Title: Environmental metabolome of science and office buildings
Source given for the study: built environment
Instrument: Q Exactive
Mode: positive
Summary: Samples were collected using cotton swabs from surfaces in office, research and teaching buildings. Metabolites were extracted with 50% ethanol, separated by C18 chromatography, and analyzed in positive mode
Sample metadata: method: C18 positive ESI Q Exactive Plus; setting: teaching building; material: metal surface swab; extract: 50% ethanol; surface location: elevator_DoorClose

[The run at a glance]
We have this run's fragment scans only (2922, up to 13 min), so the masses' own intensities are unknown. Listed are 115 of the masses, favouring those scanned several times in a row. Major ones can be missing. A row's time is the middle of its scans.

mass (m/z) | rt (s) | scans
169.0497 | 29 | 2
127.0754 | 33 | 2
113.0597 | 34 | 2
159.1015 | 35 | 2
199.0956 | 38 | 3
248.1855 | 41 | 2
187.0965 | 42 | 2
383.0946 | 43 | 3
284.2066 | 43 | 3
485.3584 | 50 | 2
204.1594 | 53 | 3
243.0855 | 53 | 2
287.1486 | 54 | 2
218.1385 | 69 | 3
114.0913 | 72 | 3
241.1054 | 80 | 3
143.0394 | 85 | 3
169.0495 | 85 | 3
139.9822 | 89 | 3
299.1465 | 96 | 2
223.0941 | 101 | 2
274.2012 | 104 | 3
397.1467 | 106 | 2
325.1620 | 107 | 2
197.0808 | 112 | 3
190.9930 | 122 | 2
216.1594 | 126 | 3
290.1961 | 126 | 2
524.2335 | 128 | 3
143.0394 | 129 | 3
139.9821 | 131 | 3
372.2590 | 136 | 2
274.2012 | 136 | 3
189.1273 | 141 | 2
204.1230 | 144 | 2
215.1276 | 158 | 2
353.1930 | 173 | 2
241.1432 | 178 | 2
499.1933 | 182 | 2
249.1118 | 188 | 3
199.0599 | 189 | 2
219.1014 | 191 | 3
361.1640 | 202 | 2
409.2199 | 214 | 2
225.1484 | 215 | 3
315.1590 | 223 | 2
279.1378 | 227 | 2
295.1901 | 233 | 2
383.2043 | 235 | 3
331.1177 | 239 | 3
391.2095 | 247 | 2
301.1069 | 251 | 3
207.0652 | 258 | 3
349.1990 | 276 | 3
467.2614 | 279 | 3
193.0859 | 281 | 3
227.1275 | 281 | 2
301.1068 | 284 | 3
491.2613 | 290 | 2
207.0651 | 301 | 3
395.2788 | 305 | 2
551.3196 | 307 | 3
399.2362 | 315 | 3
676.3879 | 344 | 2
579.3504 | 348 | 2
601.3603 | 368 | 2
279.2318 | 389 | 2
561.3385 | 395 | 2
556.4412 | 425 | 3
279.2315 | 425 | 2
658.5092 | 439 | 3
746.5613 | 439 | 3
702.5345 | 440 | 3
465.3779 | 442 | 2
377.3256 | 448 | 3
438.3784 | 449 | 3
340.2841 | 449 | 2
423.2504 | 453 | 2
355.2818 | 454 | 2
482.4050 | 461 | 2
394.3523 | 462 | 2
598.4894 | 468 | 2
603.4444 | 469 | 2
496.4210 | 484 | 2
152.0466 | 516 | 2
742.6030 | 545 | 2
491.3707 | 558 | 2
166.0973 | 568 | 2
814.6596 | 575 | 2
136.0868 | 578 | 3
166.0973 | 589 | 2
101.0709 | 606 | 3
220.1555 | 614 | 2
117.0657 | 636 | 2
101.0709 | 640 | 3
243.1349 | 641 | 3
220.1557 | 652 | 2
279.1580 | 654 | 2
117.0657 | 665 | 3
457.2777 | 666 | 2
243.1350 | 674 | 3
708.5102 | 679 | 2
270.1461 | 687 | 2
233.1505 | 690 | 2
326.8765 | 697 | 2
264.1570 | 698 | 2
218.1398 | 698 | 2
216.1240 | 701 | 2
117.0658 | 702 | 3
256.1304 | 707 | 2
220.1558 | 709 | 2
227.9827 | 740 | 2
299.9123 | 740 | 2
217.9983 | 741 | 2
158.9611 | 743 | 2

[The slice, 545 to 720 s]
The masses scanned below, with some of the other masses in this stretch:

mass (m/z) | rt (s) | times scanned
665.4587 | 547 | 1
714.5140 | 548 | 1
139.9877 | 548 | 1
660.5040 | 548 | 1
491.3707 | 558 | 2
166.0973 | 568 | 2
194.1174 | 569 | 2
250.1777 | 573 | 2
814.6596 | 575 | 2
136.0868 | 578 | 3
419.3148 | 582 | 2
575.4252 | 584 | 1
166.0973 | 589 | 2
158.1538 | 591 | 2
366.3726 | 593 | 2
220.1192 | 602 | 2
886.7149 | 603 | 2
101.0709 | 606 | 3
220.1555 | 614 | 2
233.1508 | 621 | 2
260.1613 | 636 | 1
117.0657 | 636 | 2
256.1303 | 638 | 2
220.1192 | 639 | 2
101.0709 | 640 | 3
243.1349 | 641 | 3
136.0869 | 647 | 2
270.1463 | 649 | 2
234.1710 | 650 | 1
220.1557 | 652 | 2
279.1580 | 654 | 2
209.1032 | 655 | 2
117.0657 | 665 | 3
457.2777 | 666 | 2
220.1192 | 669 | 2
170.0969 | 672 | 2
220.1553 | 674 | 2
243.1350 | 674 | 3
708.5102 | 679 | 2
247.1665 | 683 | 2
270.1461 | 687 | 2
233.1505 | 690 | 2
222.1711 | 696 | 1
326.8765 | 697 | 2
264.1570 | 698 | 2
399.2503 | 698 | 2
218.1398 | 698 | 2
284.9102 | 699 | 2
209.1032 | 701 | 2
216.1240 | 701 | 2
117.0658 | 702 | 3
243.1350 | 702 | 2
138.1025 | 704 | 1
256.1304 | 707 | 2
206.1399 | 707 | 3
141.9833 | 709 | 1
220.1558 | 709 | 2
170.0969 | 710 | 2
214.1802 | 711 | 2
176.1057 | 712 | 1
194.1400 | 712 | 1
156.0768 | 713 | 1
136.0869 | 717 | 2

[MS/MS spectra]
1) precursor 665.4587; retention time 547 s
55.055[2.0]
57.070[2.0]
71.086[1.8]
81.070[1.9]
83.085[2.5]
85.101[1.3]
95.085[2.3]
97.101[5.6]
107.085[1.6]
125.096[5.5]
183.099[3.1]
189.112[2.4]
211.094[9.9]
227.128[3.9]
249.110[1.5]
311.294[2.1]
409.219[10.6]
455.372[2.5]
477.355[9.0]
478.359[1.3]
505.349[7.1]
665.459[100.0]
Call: Tentative composition C36H66NaO9+.
Assigned peaks:
- m/z 665.459 precursor
- m/z 505.349 C28H50NaO6+
- m/z 477.355 C27H50NaO5+
- m/z 455.372 C27H51O5+
- m/z 409.219 C20H34NaO7+
- m/z 311.294 C20H39O2+
- m/z 249.110 C12H18NaO4+
- m/z 227.128 C12H19O4+
- m/z 211.094 C9H16NaO4+
- m/z 189.112 C9H17O4+
- m/z 183.099 C8H16NaO3+
- m/z 125.096 C8H13O+
- m/z 107.085 C8H11+
- m/z 97.101 C7H13+
- m/z 95.085 C7H11+
- m/z 85.101 C6H13+
- m/z 83.085 C6H11+
- m/z 81.070 C6H9+
- m/z 71.086 C5H11+
- m/z 57.070 C4H9+
- m/z 55.055 C4H7+

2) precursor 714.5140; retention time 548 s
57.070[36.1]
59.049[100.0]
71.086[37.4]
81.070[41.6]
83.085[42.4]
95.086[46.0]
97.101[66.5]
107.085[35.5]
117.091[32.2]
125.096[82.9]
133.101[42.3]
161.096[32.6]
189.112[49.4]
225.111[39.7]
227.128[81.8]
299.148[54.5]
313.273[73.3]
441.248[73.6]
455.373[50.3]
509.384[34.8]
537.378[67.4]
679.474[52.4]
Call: Tentative composition C39H72NO10+.
Assigned peaks:
- m/z 537.378 C31H53O7+
- m/z 509.384 C30H53O6+
- m/z 455.373 C27H51O5+
- m/z 441.248 C23H37O8+
- m/z 313.273 C19H37O3+
- m/z 299.148 C15H23O6+
- m/z 227.128 C12H19O4+
- m/z 225.111 C12H17O4+
- m/z 189.112 C9H17O4+
- m/z 161.096 C11H13O+
- m/z 133.101 C10H13+
- m/z 125.096 C8H13O+
- m/z 117.091 C6H13O2+
- m/z 107.085 C8H11+
- m/z 97.101 C7H13+
- m/z 95.086 C7H11+
- m/z 83.085 C6H11+
- m/z 81.070 C6H9+
- m/z 71.086 C5H11+
- m/z 59.049 C3H7O+
- m/z 57.070 C4H9+

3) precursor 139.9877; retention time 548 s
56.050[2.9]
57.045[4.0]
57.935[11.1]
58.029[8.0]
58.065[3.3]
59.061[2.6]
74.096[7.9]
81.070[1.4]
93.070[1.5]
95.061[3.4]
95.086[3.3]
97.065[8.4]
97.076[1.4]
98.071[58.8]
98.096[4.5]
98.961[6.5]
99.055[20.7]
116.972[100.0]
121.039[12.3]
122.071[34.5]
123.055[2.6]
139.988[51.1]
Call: Likely inorganic or metal-containing ion. A better scan would help confirm this.

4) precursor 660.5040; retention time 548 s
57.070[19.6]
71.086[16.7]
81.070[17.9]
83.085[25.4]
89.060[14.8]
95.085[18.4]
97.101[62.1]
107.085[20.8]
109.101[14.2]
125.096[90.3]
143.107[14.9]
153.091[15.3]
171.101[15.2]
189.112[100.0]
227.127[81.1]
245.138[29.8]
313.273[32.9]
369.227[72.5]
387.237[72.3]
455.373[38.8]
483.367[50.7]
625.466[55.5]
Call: Tentative composition C36H70NO9+.
Assigned peaks:
- m/z 625.466 C36H65O8+ (loss of H2O + NH3)
- m/z 483.367 C28H51O6+
- m/z 455.373 C27H51O5+
- m/z 387.237 C20H35O7+
- m/z 313.273 C19H37O3+
- m/z 245.138 C12H21O5+
- m/z 227.127 C12H19O4+
- m/z 189.112 C9H17O4+
- m/z 171.101 C9H15O3+
- m/z 153.091 C9H13O2+
- m/z 143.107 C8H15O2+
- m/z 125.096 C8H13O+
- m/z 109.101 C8H13+
- m/z 107.085 C8H11+
- m/z 97.101 C7H13+
- m/z 95.085 C7H11+
- m/z 83.085 C6H11+
- m/z 81.070 C6H9+
- m/z 71.086 C5H11+
- m/z 57.070 C4H9+

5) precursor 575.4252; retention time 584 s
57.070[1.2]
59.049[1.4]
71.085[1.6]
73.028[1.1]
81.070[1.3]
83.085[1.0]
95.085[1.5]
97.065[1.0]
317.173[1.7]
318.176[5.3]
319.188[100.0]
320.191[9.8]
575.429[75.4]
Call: C33H60NaO6+; most likely C33H60O6 as [M+Na]+. No structure assigned.
Assigned peaks:
- m/z 575.429 precursor
- m/z 319.188 C17H28NaO4+

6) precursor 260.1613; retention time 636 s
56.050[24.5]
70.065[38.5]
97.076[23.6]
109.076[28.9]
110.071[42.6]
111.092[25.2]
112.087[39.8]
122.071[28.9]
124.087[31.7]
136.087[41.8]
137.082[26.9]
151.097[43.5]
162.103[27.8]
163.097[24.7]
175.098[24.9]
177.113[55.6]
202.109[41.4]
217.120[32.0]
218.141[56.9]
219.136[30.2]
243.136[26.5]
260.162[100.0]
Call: The ion is C12H18N7+. Another ion of the same compound would help confirm this.
Assigned peaks:
- m/z 260.162 precursor
- m/z 218.141 C11H16N5+ (loss of CH2N2)
- m/z 217.120 C10H13N6+ (loss of C2H5N)
- m/z 202.109 C10H12N5+ (loss of C2H6N2)
- m/z 175.098 C9H11N4+ (loss of C3H7N3)
- m/z 163.097 C8H11N4+ (loss of C4H7N3)
- m/z 162.103 C9H12N3+ (loss of C3H6N4)
- m/z 151.097 C7H11N4+
- m/z 137.082 C6H9N4+
- m/z 136.087 C7H10N3+
- m/z 124.087 C6H10N3+
- m/z 122.071 C6H8N3+
- m/z 112.087 C5H10N3+
- m/z 111.092 C6H11N2+
- m/z 110.071 C5H8N3+
- m/z 109.076 C6H9N2+
- m/z 97.076 C5H9N2+
- m/z 70.065 C4H8N+
- m/z 56.050 C3H6N+

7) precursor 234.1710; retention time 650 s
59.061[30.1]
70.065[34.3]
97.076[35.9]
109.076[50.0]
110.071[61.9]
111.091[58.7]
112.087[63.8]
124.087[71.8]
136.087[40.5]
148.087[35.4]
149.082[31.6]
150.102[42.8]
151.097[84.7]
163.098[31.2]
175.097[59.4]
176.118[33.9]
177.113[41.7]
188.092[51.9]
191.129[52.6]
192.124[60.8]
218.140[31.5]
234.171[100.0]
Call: Losses from the precursor: C3H6 to 192.124, C3H9N to 175.097. Formula candidates: C12H20N5+, score 0.86. Under C12H20N5+: assigned ions: 218.140 C11H16N5+, 192.124 C9H14N5+, 191.129 C10H15N4+, 176.118 C10H14N3+, 175.097 C9H11N4+, 163.098 C8H11N4+, 151.097 C7H11N4+, 150.102 C8H12N3+, 149.082 C7H9N4+, 148.087 C8H10N3+, 136.087 C7H10N3+, 124.087 C6H10N3+, 112.087 C5H10N3+, 111.091 C6H11N2+, 110.071 C5H8N3+, 109.076 C6H9N2+, 97.076 C5H9N2+, 70.065 C4H8N+, 59.061 C2H7N2+. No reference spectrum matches.

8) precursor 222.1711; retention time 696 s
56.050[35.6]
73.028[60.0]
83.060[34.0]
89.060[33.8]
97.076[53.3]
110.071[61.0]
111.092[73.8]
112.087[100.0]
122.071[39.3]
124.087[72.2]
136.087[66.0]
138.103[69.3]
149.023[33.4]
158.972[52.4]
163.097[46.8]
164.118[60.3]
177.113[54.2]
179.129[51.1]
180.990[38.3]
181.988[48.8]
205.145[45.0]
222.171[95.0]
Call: C11H20N5+; most likely C11H19N5 as [M+H]+. No structure assigned.
Assigned peaks:
- m/z 222.171 precursor
- m/z 205.145 C11H17N4+ (loss of NH3)
- m/z 179.129 C9H15N4+ (loss of C2H5N)
- m/z 164.118 C9H14N3+ (loss of C2H6N2)
- m/z 163.097 C8H11N4+ (loss of C3H9N)
- m/z 138.103 C7H12N3+ (loss of C4H8N2)
- m/z 136.087 C7H10N3+ (loss of C4H10N2)
- m/z 124.087 C6H10N3+ (loss of C5H10N2)
- m/z 122.071 C6H8N3+
- m/z 112.087 C5H10N3+
- m/z 111.092 C6H11N2+
- m/z 110.071 C5H8N3+
- m/z 97.076 C5H9N2+
- m/z 83.060 C4H7N2+
- m/z 56.050 C3H6N+

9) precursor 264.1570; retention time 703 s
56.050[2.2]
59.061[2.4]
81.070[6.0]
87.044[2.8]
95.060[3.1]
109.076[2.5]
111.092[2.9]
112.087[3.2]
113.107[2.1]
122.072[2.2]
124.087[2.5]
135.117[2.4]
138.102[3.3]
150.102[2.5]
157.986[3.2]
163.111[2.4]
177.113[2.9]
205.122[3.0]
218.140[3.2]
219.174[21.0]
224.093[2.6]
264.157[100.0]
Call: Fragments with one fitting formula: 135.117 C10H15+, 113.107 C6H13N2+, 112.087 C5H10N3+, 111.092 C6H11N2+, 87.044 C4H7O2+, 81.070 C6H9+, 59.061 C2H7N2+, 56.050 C3H6N+. Formula: undetermined. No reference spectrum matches.

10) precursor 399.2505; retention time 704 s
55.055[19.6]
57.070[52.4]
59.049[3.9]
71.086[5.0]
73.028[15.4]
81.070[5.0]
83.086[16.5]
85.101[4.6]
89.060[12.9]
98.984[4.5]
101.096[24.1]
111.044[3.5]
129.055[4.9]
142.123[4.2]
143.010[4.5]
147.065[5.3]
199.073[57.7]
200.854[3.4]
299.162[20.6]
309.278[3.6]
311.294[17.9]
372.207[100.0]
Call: C18H39O7P, seen as [M+H]+; assigned to Tri(butoxyethyl)phosphate, CCCCOCCOP(=O)(OCCOCCCC)OCCOCCCC. Class: Organic phosphoric acids and derivatives.
Structure candidates for C18H39O7P [M+H]+, most likely first:
- Tri(butoxyethyl)phosphate, CCCCOCCOP(=O)(OCCOCCCC)OCCOCCCC: 0.94
- something else: 0.06
Assigned peaks:
- m/z 299.162 C12H28O6P+
- m/z 199.073 C6H16O5P+
- m/z 147.065 C6H11O4+
- m/z 143.010 C2H8O5P+
- m/z 129.055 C6H9O3+
- m/z 101.096 C6H13O+
- m/z 98.984 H4O4P+
- m/z 89.060 C4H9O2+
- m/z 85.101 C6H13+
- m/z 83.086 C6H11+
- m/z 81.070 C6H9+
- m/z 73.028 C3H5O2+
- m/z 71.086 C5H11+
- m/z 57.070 C4H9+
- m/z 55.055 C4H7+

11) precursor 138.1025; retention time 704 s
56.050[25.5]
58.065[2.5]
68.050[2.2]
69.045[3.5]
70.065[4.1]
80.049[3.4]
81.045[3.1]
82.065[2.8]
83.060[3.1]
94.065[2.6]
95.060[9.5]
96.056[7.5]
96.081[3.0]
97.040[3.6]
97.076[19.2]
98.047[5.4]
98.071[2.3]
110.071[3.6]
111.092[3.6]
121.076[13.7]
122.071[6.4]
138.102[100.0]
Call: The ion is C7H12N3+.
Assigned peaks:
- m/z 138.102 precursor
- m/z 122.071 C6H8N3+ (loss of CH4)
- m/z 121.076 C7H9N2+ (loss of NH3)
- m/z 111.092 C6H11N2+ (loss of HCN)
- m/z 110.071 C5H8N3+ (loss of C2H4)
- m/z 98.071 C4H8N3+ (loss of C3H4)
- m/z 97.076 C5H9N2+ (loss of C2H3N)
- m/z 96.081 C6H10N+ (loss of CH2N2)
- m/z 96.056 C4H6N3+ (loss of C3H6)
- m/z 95.060 C5H7N2+ (loss of C2H5N)
- m/z 94.065 C6H8N+ (loss of CH4N2)
- m/z 83.060 C4H7N2+ (loss of C3H5N)
- m/z 82.065 C5H8N+ (loss of C2H4N2)
- m/z 81.045 C4H5N2+ (loss of C3H7N)
- m/z 80.049 C5H6N+ (loss of C2H6N2)
- m/z 70.065 C4H8N+ (loss of C3H4N2)
- m/z 69.045 C3H5N2+ (loss of C4H7N)
- m/z 68.050 C4H6N+ (loss of C3H6N2)
- m/z 58.065 C3H8N+ (loss of C4H4N2)
- m/z 56.050 C3H6N+ (loss of C4H6N2)

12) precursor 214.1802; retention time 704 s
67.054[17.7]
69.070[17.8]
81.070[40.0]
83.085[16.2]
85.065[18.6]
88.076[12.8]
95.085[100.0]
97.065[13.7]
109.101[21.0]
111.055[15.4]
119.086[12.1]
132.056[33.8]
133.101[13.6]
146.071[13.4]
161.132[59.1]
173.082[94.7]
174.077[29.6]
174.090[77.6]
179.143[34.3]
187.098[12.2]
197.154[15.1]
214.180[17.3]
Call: C12H24NO2+; most likely C12H20O2 as [M+NH4]+. No structure assigned.
Assigned peaks:
- m/z 214.180 precursor
- m/z 197.154 C12H21O2+ (loss of NH3)
- m/z 179.143 C12H19O+ (loss of H2O + NH3)
- m/z 161.132 C12H17+ (loss of 2 H2O + NH3)
- m/z 133.101 C10H13+
- m/z 119.086 C9H11+
- m/z 109.101 C8H13+
- m/z 97.065 C6H9O+
- m/z 95.085 C7H11+
- m/z 85.065 C5H9O+
- m/z 83.085 C6H11+
- m/z 81.070 C6H9+
- m/z 69.070 C5H9+
- m/z 67.054 C5H7+

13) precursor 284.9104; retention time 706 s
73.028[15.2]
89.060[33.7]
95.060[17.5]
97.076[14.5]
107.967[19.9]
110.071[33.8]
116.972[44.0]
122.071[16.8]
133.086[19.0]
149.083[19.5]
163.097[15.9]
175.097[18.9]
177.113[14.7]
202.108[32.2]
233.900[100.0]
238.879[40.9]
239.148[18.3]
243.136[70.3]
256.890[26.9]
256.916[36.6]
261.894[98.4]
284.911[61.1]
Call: Likely inorganic or metal-containing ion. A better scan would help confirm this.

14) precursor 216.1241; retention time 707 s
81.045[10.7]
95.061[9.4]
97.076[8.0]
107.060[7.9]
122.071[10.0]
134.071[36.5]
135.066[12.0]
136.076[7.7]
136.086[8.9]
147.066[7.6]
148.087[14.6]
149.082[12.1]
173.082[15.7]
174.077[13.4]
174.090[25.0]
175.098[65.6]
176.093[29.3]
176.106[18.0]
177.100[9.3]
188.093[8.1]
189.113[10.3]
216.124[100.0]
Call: The ion is C11H14N5+. A better scan would help confirm this.
Assigned peaks:
- m/z 216.124 precursor
- m/z 189.113 C10H13N4+ (loss of HCN)
- m/z 188.093 C9H10N5+ (loss of C2H4)
- m/z 176.106 C9H12N4+•
- m/z 176.093 C8H10N5+ (loss of C3H4)
- m/z 175.098 C9H11N4+ (loss of C2H3N)
- m/z 174.090 C9H10N4+•
- m/z 174.077 C8H8N5+ (loss of C3H6)
- m/z 173.082 C9H9N4+ (loss of C2H5N)
- m/z 149.082 C7H9N4+ (loss of C4H5N)
- m/z 148.087 C8H10N3+ (loss of C3H4N2)
- m/z 147.066 C7H7N4+ (loss of C4H7N)
- m/z 136.086 C7H10N3+ (loss of C4H4N2)
- m/z 135.066 C6H7N4+ (loss of C5H7N)
- m/z 134.071 C7H8N3+ (loss of C4H6N2)
- m/z 122.071 C6H8N3+ (loss of C5H6N2)
- m/z 107.060 C6H7N2+
- m/z 97.076 C5H9N2+
- m/z 95.061 C5H7N2+
- m/z 81.045 C4H5N2+

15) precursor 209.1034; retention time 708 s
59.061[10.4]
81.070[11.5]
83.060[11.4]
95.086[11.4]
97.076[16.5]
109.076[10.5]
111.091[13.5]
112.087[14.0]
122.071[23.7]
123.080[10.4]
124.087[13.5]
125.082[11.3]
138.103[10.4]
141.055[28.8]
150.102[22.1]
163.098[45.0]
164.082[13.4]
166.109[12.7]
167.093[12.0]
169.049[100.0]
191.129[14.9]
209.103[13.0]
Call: Tentative composition C9H13N4O2+. A better scan would help confirm this.
Assigned peaks:
- m/z 209.103 precursor
- m/z 167.093 C7H11N4O+ (loss of C2H2O)
- m/z 164.082 C8H10N3O+ (loss of CH3NO)
- m/z 163.098 C8H11N4+ (loss of CH2O2)
- m/z 150.102 C8H12N3+ (loss of CHNO2)
- m/z 138.103 C7H12N3+ (loss of C2HNO2)
- m/z 125.082 C5H9N4+ (loss of C4H4O2)
- m/z 124.087 C6H10N3+ (loss of C3H3NO2)
- m/z 122.071 C6H8N3+ (loss of C3H5NO2)
- m/z 112.087 C5H10N3+ (loss of C4H3NO2)
- m/z 111.091 C6H11N2+ (loss of C3H2N2O2)
- m/z 109.076 C6H9N2+
- m/z 97.076 C5H9N2+
- m/z 95.086 C7H11+
- m/z 83.060 C4H7N2+
- m/z 81.070 C6H9+
- m/z 59.061 C2H7N2+

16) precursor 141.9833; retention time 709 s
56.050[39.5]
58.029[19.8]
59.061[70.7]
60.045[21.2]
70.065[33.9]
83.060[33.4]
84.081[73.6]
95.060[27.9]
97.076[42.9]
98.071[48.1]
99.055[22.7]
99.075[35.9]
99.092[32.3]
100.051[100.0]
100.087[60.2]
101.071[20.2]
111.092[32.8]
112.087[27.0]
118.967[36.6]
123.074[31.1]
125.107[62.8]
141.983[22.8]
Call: Formula: undetermined. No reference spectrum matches.

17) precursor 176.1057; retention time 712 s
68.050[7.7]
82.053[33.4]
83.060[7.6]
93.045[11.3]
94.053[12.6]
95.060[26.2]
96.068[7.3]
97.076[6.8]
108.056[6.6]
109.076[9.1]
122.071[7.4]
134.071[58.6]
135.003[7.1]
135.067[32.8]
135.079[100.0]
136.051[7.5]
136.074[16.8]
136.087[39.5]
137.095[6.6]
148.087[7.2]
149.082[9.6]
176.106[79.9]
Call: Fragments with one fitting formula: 149.082 C7H9N4+, 148.087 C8H10N3+, 136.087 C7H10N3+, 135.067 C6H7N4+, 134.071 C7H8N3+, 122.071 C6H8N3+, 109.076 C6H9N2+, 108.056 C5H6N3+, 68.050 C4H6N+. Formula: undetermined. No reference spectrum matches.

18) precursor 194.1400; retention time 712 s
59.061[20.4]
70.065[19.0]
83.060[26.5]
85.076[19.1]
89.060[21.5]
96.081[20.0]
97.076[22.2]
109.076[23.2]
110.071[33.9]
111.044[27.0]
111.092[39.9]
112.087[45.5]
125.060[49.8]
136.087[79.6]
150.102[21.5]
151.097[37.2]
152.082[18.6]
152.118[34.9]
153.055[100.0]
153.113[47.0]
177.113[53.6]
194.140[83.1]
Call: Tentative composition C9H16N5+.
Assigned peaks:
- m/z 194.140 precursor
- m/z 153.113 C7H13N4+ (loss of C2H3N)
- m/z 152.118 C8H14N3+ (loss of CH2N2)
- m/z 151.097 C7H11N4+ (loss of C2H5N)
- m/z 150.102 C8H12N3+ (loss of CH4N2)
- m/z 136.087 C7H10N3+ (loss of C2H6N2)
- m/z 112.087 C5H10N3+ (loss of C4H6N2)
- m/z 111.092 C6H11N2+ (loss of C3H5N3)
- m/z 110.071 C5H8N3+ (loss of C4H8N2)
- m/z 109.076 C6H9N2+ (loss of C3H7N3)
- m/z 97.076 C5H9N2+ (loss of C4H7N3)
- m/z 96.081 C6H10N+ (loss of C3H6N4)
- m/z 85.076 C4H9N2+
- m/z 83.060 C4H7N2+
- m/z 70.065 C4H8N+
- m/z 59.061 C2H7N2+

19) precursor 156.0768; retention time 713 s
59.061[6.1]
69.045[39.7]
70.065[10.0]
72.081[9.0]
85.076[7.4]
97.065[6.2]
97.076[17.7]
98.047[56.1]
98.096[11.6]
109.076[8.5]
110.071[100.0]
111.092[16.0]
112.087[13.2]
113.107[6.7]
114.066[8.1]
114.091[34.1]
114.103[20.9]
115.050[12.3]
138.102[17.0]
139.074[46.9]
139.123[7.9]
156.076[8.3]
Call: [M+H]+ of C6H9N3O2, probably histidine, NC(Cc1c[nH]cn1)C(=O)O.
Structure candidates for C6H9N3O2 [M+H]+, most likely first:
- histidine, NC(Cc1c[nH]cn1)C(=O)O: 0.75
- something else: 0.25
Assigned peaks:
- m/z 156.076 precursor
- m/z 139.074 C6H9N3O+•
- m/z 115.050 C4H7N2O2+ (loss of C2H3N)
- m/z 114.066 C4H8N3O+ (loss of C2H2O)
- m/z 112.087 C5H10N3+ (loss of CO2)
- m/z 110.071 C5H8N3+ histidine immonium
- m/z 97.076 C5H9N2+ (loss of CHNO2)
- m/z 85.076 C4H9N2+ (loss of C2HNO2)
- m/z 72.081 C4H10N+ (loss of C2N2O2)
- m/z 70.065 C4H8N+ (loss of C2H2N2O2)
- m/z 69.045 C3H5N2+ (loss of C3H5NO2)
- m/z 59.061 C2H7N2+ (loss of C4H3NO2)

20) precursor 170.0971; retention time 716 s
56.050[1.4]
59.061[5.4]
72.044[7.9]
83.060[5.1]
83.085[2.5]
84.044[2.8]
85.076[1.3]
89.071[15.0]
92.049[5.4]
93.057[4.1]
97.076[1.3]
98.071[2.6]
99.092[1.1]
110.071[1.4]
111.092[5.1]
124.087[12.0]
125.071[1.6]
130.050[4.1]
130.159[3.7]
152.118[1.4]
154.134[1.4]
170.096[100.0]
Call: Tentative composition C12H12N+.

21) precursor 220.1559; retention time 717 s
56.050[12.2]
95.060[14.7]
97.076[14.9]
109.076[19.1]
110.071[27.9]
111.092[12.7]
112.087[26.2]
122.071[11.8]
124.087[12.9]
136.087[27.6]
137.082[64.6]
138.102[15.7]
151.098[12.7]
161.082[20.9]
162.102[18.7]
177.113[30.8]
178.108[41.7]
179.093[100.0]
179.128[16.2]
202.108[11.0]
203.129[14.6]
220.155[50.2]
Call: Tentative composition C11H18N5+.
Assigned peaks:
- m/z 220.155 precursor
- m/z 203.129 C11H15N4+ (loss of NH3)
- m/z 178.108 C8H12N5+ (loss of C3H6)
- m/z 162.102 C9H12N3+ (loss of C2H6N2)
- m/z 161.082 C8H9N4+ (loss of C3H9N)
- m/z 151.098 C7H11N4+ (loss of C4H7N)
- m/z 138.102 C7H12N3+ (loss of C4H6N2)
- m/z 137.082 C6H9N4+ (loss of C5H9N)
- m/z 136.087 C7H10N3+ (loss of C4H8N2)
- m/z 124.087 C6H10N3+ (loss of C5H8N2)
- m/z 122.071 C6H8N3+ (loss of C5H10N2)
- m/z 112.087 C5H10N3+
- m/z 111.092 C6H11N2+
- m/z 110.071 C5H8N3+
- m/z 109.076 C6H9N2+
- m/z 97.076 C5H9N2+
- m/z 95.060 C5H7N2+
- m/z 56.050 C3H6N+

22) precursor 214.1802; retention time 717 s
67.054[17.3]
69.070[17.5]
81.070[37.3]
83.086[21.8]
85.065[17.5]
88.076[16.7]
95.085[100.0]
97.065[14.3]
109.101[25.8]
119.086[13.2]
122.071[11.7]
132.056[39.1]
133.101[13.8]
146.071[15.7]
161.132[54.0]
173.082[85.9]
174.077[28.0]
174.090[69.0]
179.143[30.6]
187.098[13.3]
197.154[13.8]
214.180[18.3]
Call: C12H24NO2+; most likely C12H20O2 as [M+NH4]+. No structure assigned.
Assigned peaks:
- m/z 214.180 precursor
- m/z 197.154 C12H21O2+ (loss of NH3)
- m/z 179.143 C12H19O+ (loss of H2O + NH3)
- m/z 161.132 C12H17+ (loss of 2 H2O + NH3)
- m/z 133.101 C10H13+
- m/z 119.086 C9H11+
- m/z 109.101 C8H13+
- m/z 97.065 C6H9O+
- m/z 95.085 C7H11+
- m/z 85.065 C5H9O+
- m/z 83.086 C6H11+
- m/z 81.070 C6H9+
- m/z 69.070 C5H9+
- m/z 67.054 C5H7+

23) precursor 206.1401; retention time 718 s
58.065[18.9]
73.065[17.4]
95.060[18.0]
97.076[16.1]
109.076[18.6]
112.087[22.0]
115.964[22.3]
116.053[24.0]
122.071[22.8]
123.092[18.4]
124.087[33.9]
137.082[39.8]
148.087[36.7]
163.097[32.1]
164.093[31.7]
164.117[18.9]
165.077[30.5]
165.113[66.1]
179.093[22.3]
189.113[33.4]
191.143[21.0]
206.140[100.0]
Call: Tentative composition C10H16N5+.
Assigned peaks:
- m/z 206.140 precursor
- m/z 189.113 C10H13N4+ (loss of NH3)
- m/z 165.113 C8H13N4+ (loss of C2H3N)
- m/z 164.117 C9H14N3+ (loss of CH2N2)
- m/z 164.093 C7H10N5+ (loss of C3H6)
- m/z 163.097 C8H11N4+ (loss of C2H5N)
- m/z 148.087 C8H10N3+ (loss of C2H6N2)
- m/z 137.082 C6H9N4+ (loss of C4H7N)
- m/z 124.087 C6H10N3+ (loss of C4H6N2)
- m/z 123.092 C7H11N2+ (loss of C3H5N3)
- m/z 122.071 C6H8N3+ (loss of C4H8N2)
- m/z 112.087 C5H10N3+ (loss of C5H6N2)
- m/z 109.076 C6H9N2+ (loss of C4H7N3)
- m/z 97.076 C5H9N2+
- m/z 95.060 C5H7N2+
- m/z 58.065 C3H8N+

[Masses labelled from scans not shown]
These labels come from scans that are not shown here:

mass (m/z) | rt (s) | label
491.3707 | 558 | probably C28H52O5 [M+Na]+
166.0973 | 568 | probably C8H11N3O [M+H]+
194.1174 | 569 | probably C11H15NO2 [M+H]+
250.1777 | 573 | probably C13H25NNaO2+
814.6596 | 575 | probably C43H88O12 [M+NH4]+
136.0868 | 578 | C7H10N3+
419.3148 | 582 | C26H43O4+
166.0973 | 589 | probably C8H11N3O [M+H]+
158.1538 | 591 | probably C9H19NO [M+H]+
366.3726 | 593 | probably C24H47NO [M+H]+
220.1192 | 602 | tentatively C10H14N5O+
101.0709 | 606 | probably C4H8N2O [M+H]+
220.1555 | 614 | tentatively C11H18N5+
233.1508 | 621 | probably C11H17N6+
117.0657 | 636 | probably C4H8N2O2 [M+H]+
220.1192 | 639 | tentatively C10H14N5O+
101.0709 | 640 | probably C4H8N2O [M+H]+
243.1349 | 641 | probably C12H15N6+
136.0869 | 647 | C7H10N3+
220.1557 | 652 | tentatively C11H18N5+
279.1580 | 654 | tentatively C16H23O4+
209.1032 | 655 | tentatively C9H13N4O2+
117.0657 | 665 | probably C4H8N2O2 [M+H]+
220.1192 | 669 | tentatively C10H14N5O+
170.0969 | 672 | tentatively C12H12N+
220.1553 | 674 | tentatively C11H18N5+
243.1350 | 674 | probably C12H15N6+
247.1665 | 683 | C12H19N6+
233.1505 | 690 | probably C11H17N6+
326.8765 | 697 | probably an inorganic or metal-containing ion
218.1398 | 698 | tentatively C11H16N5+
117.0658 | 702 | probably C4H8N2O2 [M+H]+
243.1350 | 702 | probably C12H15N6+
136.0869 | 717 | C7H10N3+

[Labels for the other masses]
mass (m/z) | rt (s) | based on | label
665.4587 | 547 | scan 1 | tentatively C36H66NaO9+
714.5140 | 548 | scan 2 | tentatively C39H72NO10+
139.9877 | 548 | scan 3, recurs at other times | probably an inorganic or metal-containing ion (perhaps background, or a peak's tail)
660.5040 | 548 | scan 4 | tentatively C36H70NO9+
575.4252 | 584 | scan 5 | probably C33H60O6 [M+Na]+
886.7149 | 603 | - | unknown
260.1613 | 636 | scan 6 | probably C12H18N7+
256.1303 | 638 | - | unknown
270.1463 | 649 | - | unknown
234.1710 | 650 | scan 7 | unknown
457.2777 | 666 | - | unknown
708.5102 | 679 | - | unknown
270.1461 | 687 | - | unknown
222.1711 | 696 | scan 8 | probably C11H19N5 [M+H]+
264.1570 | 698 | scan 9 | unknown
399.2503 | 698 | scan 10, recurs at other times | Tri(butoxyethyl)phosphate, C18H39O7P [M+H]+, usually a lab contaminant (perhaps background, or a peak's tail)
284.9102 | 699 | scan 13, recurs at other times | probably an inorganic or metal-containing ion (perhaps background, or a peak's tail)
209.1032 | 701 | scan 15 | tentatively C9H13N4O2+
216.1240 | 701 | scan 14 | probably C11H14N5+
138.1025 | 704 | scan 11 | C7H12N3+
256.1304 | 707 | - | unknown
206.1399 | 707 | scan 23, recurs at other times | tentatively C10H16N5+ (perhaps background, or a peak's tail)
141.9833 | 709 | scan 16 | unknown
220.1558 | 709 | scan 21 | tentatively C11H18N5+
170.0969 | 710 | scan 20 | tentatively C12H12N+
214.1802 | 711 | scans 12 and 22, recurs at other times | probably C12H20O2 [M+NH4]+ (perhaps background, or a peak's tail)
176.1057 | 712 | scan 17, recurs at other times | unknown (perhaps background, or a peak's tail)
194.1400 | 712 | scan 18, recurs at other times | tentatively C9H16N5+ (perhaps background, or a peak's tail)
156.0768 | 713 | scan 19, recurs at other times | likely histidine, C6H9N3O2 [M+H]+ (perhaps background, or a peak's tail)